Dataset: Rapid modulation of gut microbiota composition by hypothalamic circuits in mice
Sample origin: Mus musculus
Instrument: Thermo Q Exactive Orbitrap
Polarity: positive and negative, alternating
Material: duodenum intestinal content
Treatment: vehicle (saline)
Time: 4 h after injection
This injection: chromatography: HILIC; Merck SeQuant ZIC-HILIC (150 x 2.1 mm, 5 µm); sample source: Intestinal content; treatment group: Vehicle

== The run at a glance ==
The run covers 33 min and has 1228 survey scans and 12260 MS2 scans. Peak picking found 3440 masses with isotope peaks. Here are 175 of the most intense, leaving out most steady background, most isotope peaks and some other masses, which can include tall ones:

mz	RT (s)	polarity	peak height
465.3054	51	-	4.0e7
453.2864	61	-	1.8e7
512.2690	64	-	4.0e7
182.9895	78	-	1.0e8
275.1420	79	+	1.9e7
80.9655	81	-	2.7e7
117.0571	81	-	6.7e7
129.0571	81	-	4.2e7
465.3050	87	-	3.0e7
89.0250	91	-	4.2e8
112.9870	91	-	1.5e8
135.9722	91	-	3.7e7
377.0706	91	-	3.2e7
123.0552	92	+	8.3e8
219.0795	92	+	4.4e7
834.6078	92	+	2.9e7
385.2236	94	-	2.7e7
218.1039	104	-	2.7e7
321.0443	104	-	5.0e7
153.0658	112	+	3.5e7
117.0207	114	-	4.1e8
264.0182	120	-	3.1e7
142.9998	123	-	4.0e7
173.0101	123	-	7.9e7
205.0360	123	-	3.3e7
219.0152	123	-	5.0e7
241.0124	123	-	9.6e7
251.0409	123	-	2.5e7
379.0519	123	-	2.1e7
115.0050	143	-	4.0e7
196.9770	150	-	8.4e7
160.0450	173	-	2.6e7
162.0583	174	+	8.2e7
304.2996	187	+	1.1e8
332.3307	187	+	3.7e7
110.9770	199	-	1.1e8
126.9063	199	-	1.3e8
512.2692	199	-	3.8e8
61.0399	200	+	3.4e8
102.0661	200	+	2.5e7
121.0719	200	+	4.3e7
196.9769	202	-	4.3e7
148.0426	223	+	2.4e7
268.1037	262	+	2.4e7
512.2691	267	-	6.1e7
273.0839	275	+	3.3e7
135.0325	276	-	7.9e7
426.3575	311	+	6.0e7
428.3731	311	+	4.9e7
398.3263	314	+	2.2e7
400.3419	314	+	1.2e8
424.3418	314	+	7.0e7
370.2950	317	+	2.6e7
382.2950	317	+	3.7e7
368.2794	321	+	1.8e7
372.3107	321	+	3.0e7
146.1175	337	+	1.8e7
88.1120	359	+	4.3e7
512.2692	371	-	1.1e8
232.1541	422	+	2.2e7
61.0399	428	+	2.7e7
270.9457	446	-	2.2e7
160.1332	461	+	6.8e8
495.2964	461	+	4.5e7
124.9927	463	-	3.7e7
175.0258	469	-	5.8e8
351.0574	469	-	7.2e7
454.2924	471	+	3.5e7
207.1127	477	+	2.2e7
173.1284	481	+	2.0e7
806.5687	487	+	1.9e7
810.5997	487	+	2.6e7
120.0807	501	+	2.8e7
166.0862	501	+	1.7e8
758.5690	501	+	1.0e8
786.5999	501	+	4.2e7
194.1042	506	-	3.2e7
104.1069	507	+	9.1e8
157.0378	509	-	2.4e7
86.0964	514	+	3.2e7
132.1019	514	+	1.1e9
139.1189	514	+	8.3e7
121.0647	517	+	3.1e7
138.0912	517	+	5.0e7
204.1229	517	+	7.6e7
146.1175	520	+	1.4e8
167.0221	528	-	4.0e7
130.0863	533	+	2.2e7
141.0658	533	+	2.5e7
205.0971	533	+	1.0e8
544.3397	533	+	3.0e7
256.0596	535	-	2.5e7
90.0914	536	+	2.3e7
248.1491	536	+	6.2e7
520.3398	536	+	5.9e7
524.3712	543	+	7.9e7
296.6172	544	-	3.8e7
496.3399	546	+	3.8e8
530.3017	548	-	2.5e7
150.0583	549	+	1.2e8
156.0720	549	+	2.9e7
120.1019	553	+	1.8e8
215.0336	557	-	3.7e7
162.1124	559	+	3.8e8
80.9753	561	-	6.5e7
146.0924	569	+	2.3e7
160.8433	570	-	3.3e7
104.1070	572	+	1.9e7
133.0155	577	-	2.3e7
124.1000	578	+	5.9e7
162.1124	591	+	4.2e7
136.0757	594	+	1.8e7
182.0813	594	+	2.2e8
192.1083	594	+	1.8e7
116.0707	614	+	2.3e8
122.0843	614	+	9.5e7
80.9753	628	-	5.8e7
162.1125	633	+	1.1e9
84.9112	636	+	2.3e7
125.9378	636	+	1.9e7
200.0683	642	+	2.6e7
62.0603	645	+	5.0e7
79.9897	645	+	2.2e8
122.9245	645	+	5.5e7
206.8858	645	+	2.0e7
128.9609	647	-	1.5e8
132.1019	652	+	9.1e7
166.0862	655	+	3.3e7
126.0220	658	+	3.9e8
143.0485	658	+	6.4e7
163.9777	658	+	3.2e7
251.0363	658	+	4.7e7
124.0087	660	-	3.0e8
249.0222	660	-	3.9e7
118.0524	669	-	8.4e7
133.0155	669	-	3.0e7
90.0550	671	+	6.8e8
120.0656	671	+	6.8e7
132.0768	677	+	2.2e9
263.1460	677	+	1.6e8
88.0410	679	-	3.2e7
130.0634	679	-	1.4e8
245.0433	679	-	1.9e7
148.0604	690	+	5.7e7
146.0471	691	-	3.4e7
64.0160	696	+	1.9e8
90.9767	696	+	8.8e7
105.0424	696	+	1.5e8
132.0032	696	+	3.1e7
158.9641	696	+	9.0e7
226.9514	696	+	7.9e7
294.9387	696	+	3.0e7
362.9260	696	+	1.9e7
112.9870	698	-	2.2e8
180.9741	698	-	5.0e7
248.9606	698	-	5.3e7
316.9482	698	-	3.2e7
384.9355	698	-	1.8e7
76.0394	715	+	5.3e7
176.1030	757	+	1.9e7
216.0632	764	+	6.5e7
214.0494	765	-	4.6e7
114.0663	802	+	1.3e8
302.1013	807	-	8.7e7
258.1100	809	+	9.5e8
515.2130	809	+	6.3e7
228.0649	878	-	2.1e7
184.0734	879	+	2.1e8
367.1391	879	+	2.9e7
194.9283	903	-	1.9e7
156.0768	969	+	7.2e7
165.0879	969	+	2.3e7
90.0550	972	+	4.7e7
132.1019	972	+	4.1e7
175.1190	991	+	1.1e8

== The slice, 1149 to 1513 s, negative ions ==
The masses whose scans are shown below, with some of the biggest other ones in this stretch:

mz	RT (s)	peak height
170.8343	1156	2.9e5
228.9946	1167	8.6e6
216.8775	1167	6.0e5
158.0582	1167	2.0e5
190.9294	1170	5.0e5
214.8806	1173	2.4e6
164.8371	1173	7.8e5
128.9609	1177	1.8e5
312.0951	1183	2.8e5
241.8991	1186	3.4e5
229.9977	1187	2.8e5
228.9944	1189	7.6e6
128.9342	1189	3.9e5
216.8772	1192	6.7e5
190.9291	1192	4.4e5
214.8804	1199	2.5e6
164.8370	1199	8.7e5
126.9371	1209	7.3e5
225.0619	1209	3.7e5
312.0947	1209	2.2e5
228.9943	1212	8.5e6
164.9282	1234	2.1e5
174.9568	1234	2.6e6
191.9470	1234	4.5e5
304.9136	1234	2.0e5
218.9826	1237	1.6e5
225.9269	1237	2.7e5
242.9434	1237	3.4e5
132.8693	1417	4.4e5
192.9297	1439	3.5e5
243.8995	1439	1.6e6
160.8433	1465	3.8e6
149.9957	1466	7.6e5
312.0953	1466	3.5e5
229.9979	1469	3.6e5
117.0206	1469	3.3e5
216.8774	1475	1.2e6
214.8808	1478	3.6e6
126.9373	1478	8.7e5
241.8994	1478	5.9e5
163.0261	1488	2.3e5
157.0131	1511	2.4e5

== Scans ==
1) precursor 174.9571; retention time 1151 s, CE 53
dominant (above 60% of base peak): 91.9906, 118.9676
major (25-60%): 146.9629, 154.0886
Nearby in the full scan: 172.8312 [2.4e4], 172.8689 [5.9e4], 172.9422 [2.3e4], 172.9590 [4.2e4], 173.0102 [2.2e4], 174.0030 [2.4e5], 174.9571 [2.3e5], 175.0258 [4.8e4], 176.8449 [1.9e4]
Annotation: Reads as inorganic or metal-containing ion. This scan alone may not settle the call. Confidence 0.78.

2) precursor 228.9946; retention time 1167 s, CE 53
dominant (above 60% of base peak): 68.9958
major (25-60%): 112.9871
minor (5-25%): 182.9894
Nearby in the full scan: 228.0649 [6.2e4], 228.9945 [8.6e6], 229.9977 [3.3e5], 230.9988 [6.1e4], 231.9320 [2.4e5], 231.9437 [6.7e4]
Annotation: Ion formula probably C4H3F6O4-. Confidence 0.84.
Fragment ions: 68.9958 = CF3- | 182.9894 = C3HF6O2- loss of CH2O2

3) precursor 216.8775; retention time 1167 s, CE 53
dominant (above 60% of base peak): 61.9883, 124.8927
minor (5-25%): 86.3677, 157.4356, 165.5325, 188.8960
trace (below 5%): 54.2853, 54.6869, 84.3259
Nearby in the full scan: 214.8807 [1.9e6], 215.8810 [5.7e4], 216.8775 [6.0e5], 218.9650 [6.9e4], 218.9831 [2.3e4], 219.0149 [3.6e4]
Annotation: Reads as inorganic or metal-containing ion. Confidence 0.80.

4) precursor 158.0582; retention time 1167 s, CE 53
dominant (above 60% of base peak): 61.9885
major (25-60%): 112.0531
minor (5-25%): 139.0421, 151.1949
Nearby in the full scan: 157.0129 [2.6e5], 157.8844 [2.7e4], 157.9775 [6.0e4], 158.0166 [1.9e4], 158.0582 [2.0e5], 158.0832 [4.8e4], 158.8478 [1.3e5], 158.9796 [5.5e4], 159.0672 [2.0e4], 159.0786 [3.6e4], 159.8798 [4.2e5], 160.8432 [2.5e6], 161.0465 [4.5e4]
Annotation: Ion formula probably C3H13NO4P-. This scan alone may not settle the call.

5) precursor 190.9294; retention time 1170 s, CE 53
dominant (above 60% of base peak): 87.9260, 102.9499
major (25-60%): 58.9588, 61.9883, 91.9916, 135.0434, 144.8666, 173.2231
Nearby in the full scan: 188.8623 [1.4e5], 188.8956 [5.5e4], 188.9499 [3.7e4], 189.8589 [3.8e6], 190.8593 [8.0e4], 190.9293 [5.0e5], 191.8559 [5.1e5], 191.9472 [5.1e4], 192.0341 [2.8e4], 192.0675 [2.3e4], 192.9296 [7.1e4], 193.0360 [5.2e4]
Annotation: Reads as inorganic or metal-containing ion. Confidence 0.80.

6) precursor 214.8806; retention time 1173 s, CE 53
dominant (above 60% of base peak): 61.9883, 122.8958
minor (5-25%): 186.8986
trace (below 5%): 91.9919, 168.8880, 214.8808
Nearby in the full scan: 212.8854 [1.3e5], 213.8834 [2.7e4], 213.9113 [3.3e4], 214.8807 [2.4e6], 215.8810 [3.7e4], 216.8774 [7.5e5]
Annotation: Reads as inorganic or metal-containing ion. Confidence 0.80.

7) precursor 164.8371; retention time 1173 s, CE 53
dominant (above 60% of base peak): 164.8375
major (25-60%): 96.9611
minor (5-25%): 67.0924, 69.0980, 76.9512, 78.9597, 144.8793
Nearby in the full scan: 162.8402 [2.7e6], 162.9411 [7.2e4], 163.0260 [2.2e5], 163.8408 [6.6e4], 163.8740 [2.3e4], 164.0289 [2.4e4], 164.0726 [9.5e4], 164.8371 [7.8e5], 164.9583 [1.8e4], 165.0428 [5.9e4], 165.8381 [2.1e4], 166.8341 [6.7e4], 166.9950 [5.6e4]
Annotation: Reads as inorganic or metal-containing ion. Confidence 0.65.

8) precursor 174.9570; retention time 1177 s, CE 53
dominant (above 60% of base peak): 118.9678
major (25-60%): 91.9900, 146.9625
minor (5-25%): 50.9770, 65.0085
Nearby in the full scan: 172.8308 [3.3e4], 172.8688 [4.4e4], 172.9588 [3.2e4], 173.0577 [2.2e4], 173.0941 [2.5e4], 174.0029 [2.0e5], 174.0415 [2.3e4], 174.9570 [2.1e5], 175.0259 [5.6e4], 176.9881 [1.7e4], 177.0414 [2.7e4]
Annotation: Reads as inorganic or metal-containing ion. This scan alone may not settle the call. Confidence 0.78.

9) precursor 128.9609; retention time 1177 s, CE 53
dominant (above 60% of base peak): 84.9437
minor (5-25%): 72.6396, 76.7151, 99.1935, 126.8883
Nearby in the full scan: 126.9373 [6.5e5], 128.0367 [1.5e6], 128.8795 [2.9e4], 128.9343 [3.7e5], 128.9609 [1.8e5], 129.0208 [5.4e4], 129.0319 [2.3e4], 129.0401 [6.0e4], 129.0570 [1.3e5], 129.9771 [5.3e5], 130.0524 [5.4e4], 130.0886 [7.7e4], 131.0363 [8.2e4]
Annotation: Reads as inorganic or metal-containing ion. This scan alone may not settle the call. Confidence 0.78. The spectrum may be mixed.

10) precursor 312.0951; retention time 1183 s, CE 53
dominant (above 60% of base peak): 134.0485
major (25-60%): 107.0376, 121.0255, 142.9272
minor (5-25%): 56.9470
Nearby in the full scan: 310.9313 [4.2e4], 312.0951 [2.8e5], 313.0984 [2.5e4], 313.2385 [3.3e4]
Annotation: Ion formula probably C11H14N5O6-. Confidence 0.52.
Fragment ions: 107.0376 = C6H5NO-• | 121.0255 = C2H5N2O4- | 134.0485 = C7H6N2O-•

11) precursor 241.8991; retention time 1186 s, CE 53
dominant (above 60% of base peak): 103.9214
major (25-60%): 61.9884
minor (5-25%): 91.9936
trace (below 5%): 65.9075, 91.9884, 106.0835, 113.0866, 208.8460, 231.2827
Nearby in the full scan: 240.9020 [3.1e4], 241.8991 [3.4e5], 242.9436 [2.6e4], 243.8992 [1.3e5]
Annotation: Reads as inorganic or metal-containing ion. This scan alone may not settle the call. Confidence 0.78.

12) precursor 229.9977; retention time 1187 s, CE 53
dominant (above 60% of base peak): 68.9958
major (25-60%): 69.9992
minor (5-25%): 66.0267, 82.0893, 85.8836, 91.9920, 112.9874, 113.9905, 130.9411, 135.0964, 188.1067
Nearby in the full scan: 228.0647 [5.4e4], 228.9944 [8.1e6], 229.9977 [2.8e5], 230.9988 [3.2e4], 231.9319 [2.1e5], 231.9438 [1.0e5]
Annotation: Ion formula probably C4H3F6O4-. What was isolated is the M+1 isotope of that ion. Confidence 0.81.

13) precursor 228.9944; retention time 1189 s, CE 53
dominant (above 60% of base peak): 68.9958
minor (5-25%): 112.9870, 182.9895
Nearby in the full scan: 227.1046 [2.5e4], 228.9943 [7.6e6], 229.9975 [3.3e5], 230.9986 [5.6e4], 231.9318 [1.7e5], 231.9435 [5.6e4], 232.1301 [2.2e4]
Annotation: Ion formula probably C4H3F6O4-. Confidence 0.84.
Fragment ions: 68.9958 = CF3- | 182.9895 = C3HF6O2- loss of CH2O2

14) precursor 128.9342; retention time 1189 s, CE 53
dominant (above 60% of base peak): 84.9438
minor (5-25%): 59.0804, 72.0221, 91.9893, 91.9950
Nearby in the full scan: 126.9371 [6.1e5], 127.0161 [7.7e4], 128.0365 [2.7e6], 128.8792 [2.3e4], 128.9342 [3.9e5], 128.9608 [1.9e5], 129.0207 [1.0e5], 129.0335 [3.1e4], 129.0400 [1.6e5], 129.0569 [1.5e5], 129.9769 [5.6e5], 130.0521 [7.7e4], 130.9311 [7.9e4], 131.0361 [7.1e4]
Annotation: Reads as inorganic or metal-containing ion. This scan alone may not settle the call. Confidence 0.78. The spectrum may be mixed.

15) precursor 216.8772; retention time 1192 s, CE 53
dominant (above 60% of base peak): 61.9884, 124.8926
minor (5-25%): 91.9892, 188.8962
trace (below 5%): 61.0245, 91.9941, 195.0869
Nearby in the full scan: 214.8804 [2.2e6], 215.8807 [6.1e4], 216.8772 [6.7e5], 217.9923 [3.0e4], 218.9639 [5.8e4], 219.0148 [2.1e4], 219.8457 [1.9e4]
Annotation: Reads as inorganic or metal-containing ion. Confidence 0.80.

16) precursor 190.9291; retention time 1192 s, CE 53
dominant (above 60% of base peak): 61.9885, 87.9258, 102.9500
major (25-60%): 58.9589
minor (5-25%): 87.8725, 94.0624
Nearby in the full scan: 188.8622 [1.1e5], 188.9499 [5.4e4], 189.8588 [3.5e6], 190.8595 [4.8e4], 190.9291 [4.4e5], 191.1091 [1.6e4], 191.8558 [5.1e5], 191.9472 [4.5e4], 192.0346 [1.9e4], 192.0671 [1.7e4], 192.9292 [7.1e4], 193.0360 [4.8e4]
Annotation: Reads as inorganic or metal-containing ion. Confidence 0.80.

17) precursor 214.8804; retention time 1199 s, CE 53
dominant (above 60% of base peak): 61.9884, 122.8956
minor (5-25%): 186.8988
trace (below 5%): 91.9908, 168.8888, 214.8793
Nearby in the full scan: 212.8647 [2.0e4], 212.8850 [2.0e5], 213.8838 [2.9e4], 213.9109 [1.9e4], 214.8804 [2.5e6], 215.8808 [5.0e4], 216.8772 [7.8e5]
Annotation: Reads as inorganic or metal-containing ion. Confidence 0.80.

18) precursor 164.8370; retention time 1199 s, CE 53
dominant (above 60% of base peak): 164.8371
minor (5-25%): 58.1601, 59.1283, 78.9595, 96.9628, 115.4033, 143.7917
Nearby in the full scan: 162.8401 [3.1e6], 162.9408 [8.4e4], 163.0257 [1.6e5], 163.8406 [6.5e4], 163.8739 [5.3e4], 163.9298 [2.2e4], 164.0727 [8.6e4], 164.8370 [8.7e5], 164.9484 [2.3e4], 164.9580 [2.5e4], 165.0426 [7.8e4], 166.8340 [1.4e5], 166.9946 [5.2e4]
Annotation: Reads as inorganic or metal-containing ion. This scan alone may not settle the call. Confidence 0.78.

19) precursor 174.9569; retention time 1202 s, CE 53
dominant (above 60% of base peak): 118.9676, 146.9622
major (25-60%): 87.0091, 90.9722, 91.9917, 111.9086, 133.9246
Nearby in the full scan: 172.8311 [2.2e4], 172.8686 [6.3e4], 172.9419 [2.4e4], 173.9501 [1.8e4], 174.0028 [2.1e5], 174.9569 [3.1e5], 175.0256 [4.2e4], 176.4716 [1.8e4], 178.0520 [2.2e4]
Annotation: Reads as inorganic or metal-containing ion. Confidence 0.80.

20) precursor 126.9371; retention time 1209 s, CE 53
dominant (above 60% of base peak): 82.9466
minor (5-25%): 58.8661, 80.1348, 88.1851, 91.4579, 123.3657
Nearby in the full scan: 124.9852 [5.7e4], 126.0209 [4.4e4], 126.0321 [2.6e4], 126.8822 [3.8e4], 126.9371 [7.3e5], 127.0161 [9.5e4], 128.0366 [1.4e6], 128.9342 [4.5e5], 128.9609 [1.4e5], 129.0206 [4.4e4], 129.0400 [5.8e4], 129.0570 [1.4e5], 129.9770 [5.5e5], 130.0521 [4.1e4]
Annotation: Reads as inorganic or metal-containing ion. This scan alone may not settle the call. Confidence 0.77.

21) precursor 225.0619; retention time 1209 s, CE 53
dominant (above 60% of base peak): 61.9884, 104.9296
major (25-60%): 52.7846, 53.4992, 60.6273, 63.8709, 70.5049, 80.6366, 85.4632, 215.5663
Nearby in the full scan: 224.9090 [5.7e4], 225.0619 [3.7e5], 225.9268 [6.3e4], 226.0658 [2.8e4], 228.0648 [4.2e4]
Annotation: Ion formula probably C7H13O8-. This ion alone may not settle the call. Much of the strong signal is not assigned to this ion.

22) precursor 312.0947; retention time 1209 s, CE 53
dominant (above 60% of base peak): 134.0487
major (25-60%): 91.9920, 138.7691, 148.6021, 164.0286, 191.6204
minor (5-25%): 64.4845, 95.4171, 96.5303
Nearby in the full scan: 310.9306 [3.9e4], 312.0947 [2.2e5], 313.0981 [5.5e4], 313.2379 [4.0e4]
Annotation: Tentatively Adenosine, Nc1ncnc2c1ncn2C1OC(CO)C(O)C1O or a related isomer (C10H13N5O4, [M+HCOO]-). Much of the strong signal is not assigned to this ion.

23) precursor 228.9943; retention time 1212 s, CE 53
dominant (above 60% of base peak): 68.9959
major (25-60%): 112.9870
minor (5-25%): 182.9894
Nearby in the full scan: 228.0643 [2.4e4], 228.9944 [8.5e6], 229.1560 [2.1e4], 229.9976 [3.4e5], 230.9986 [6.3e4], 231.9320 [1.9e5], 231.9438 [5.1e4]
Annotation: Ion formula probably C4H3F6O4-. Confidence 0.84.
Fragment ions: 68.9959 = CF3- | 182.9894 = C3HF6O2- loss of CH2O2

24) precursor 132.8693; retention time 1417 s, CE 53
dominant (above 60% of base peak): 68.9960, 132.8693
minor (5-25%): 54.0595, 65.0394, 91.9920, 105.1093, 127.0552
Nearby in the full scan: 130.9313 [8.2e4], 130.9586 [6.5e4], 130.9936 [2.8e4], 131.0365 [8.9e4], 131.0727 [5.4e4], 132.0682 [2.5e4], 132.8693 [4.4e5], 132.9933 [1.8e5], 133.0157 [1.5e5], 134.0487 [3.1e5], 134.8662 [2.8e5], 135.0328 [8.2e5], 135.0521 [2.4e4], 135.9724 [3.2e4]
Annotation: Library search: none. No formula scored well.

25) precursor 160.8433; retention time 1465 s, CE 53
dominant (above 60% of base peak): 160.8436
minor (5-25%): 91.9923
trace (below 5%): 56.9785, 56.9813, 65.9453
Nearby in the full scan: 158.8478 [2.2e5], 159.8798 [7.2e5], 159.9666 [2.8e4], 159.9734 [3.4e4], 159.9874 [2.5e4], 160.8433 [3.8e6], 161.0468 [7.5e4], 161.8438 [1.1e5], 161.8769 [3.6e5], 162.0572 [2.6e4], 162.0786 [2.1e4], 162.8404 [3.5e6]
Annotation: Reads as inorganic or metal-containing ion. Confidence 0.65.

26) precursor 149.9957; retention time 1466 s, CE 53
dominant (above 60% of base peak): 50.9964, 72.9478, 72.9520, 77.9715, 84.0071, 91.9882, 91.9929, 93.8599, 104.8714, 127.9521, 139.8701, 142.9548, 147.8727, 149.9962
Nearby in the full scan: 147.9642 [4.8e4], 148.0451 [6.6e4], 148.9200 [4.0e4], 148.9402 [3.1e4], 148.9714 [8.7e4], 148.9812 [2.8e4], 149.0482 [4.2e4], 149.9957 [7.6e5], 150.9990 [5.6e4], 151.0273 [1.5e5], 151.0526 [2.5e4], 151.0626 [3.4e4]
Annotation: Reads as inorganic or metal-containing ion. Confidence 0.65.

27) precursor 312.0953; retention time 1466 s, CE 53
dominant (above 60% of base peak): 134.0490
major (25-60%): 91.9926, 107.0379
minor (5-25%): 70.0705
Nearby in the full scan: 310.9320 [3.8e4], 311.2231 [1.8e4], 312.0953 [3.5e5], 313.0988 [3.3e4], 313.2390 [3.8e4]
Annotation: Tentatively Adenosine, Nc1ncnc2c1ncn2C1OC(CO)C(O)C1O (C10H13N5O4, [M+HCOO]-). Confidence 0.68.
Possible structures for C10H13N5O4 [M+HCOO]- (probability): Adenosine, Nc1ncnc2c1ncn2C1OC(CO)C(O)C1O: 0.68 | something else: 0.32
Fragment ions: 107.0379 = C6H5NO-• | 134.0490 = C7H6N2O-•

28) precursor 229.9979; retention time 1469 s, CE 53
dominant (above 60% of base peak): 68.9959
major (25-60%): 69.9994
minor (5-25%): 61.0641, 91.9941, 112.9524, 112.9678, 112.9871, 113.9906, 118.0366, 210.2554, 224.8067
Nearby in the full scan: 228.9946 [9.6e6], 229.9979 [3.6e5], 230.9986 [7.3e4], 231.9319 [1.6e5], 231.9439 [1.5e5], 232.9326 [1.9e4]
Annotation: Ion formula probably C4H3F6O4-. What was isolated is the M+1 isotope of that ion. Confidence 0.74.

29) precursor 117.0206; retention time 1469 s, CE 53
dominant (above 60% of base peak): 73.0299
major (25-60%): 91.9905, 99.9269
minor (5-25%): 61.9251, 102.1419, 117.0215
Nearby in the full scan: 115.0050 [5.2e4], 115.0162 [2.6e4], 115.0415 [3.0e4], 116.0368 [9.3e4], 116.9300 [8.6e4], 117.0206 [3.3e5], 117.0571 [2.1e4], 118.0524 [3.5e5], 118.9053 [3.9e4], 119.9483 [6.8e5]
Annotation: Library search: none. No formula scored well. Precursor loses CO2 to 73.0299. Low-mass fragments fit 73.0299 C3H5O2-.

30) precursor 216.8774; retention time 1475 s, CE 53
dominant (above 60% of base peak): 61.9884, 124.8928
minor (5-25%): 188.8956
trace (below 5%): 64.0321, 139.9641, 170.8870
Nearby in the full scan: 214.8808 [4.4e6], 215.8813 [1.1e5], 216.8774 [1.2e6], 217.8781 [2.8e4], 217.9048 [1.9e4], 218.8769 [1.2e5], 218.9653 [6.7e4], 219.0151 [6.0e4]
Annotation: Reads as inorganic or metal-containing ion. Confidence 0.80.

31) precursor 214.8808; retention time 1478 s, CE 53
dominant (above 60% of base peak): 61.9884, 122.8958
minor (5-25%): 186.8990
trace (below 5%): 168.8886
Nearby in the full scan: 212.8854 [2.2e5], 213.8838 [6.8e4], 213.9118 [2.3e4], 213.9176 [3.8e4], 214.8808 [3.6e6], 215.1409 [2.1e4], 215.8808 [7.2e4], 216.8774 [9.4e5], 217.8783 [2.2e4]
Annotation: Reads as inorganic or metal-containing ion. Confidence 0.80.

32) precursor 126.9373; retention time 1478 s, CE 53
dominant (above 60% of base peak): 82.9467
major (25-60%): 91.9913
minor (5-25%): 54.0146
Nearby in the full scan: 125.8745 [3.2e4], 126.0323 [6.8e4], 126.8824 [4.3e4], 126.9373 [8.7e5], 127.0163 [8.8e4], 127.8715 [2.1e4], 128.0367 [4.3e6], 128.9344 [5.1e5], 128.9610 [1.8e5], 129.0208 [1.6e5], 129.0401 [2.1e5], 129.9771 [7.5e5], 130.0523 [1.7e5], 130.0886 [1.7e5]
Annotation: Reads as inorganic or metal-containing ion. This scan alone may not settle the call. Confidence 0.78.

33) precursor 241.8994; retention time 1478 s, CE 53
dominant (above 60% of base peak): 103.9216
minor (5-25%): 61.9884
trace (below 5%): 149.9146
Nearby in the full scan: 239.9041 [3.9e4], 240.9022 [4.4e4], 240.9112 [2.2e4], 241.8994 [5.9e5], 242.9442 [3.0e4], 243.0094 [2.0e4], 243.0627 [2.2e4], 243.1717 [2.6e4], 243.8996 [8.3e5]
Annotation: Reads as inorganic or metal-containing ion. Confidence 0.80.

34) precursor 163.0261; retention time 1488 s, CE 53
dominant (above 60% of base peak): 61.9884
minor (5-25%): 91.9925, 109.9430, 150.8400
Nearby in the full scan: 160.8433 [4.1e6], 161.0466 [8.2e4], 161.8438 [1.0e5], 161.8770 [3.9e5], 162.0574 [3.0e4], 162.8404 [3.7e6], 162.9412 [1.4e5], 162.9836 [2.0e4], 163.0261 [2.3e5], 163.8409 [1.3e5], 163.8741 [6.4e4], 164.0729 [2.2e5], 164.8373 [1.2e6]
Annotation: Ion formula probably C6H3N4O2-. The spectrum may be mixed.

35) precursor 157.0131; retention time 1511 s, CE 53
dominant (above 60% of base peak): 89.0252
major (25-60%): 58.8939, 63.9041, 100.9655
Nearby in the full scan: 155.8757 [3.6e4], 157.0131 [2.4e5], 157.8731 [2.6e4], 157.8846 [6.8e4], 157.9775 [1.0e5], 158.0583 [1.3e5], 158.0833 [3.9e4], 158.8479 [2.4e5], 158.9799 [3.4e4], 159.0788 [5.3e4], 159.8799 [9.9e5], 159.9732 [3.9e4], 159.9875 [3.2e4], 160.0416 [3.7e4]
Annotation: Reads as inorganic or metal-containing ion. Confidence 0.65.

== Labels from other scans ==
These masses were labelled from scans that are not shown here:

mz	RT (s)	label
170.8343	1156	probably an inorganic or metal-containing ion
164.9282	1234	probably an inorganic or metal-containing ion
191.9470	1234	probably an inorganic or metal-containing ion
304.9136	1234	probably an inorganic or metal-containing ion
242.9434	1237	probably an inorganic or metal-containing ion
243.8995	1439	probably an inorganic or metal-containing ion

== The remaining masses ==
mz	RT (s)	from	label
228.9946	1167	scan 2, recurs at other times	tentatively C4H3F6O4- (perhaps background, or a peak's tail)
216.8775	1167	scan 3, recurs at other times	probably an inorganic or metal-containing ion (perhaps background, or a peak's tail)
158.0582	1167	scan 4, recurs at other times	tentatively C3H13NO4P- (perhaps background, or a peak's tail)
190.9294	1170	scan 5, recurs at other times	probably an inorganic or metal-containing ion (perhaps background, or a peak's tail)
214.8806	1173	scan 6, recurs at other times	probably an inorganic or metal-containing ion (perhaps background, or a peak's tail)
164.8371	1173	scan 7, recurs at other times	probably an inorganic or metal-containing ion (perhaps background, or a peak's tail)
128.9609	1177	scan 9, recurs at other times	probably an inorganic or metal-containing ion (perhaps background, or a peak's tail)
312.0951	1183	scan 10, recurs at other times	tentatively C11H14N5O6- (perhaps background, or a peak's tail)
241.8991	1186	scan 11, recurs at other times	probably an inorganic or metal-containing ion (perhaps background, or a peak's tail)
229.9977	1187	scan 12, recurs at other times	perhaps an isotope peak of C4H3F6O4- (perhaps background, or a peak's tail)
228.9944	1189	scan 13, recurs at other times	tentatively C4H3F6O4- (perhaps background, or a peak's tail)
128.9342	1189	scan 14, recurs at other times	probably an inorganic or metal-containing ion (perhaps background, or a peak's tail)
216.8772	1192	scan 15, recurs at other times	probably an inorganic or metal-containing ion (perhaps background, or a peak's tail)
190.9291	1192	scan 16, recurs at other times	probably an inorganic or metal-containing ion (perhaps background, or a peak's tail)
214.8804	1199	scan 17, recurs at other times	probably an inorganic or metal-containing ion (perhaps background, or a peak's tail)
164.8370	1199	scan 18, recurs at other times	probably an inorganic or metal-containing ion (perhaps background, or a peak's tail)
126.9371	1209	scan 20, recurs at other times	probably an inorganic or metal-containing ion (perhaps background, or a peak's tail)
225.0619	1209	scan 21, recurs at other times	tentatively C7H13O8- (the spectrum may be mixed) (perhaps background, or a peak's tail)
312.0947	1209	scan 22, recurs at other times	tentatively Adenosine or an isomer, C10H13N5O4 [M+HCOO]- (the spectrum may be mixed) (perhaps background, or a peak's tail)
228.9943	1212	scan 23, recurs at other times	tentatively C4H3F6O4- (perhaps background, or a peak's tail)
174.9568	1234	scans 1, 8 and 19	probably an inorganic or metal-containing ion
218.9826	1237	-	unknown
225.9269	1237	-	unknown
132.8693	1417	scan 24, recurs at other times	unknown (perhaps background, or a peak's tail)
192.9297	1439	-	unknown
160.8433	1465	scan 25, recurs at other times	probably an inorganic or metal-containing ion (perhaps background, or a peak's tail)
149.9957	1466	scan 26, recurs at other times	probably an inorganic or metal-containing ion (perhaps background, or a peak's tail)
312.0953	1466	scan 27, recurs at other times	tentatively Adenosine, C10H13N5O4 [M+HCOO]- (perhaps background, or a peak's tail)
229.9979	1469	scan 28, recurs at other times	perhaps an isotope peak of C4H3F6O4- (perhaps background, or a peak's tail)
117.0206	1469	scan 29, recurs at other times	unknown (perhaps background, or a peak's tail)
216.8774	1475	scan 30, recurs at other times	probably an inorganic or metal-containing ion (perhaps background, or a peak's tail)
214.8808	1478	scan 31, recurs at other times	probably an inorganic or metal-containing ion (perhaps background, or a peak's tail)
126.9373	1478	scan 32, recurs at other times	probably an inorganic or metal-containing ion (perhaps background, or a peak's tail)
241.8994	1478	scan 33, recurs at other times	probably an inorganic or metal-containing ion (perhaps background, or a peak's tail)
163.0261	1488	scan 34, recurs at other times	tentatively C6H3N4O2- (the spectrum may be mixed) (perhaps background, or a peak's tail)
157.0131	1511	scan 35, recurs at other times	probably an inorganic or metal-containing ion (perhaps background, or a peak's tail)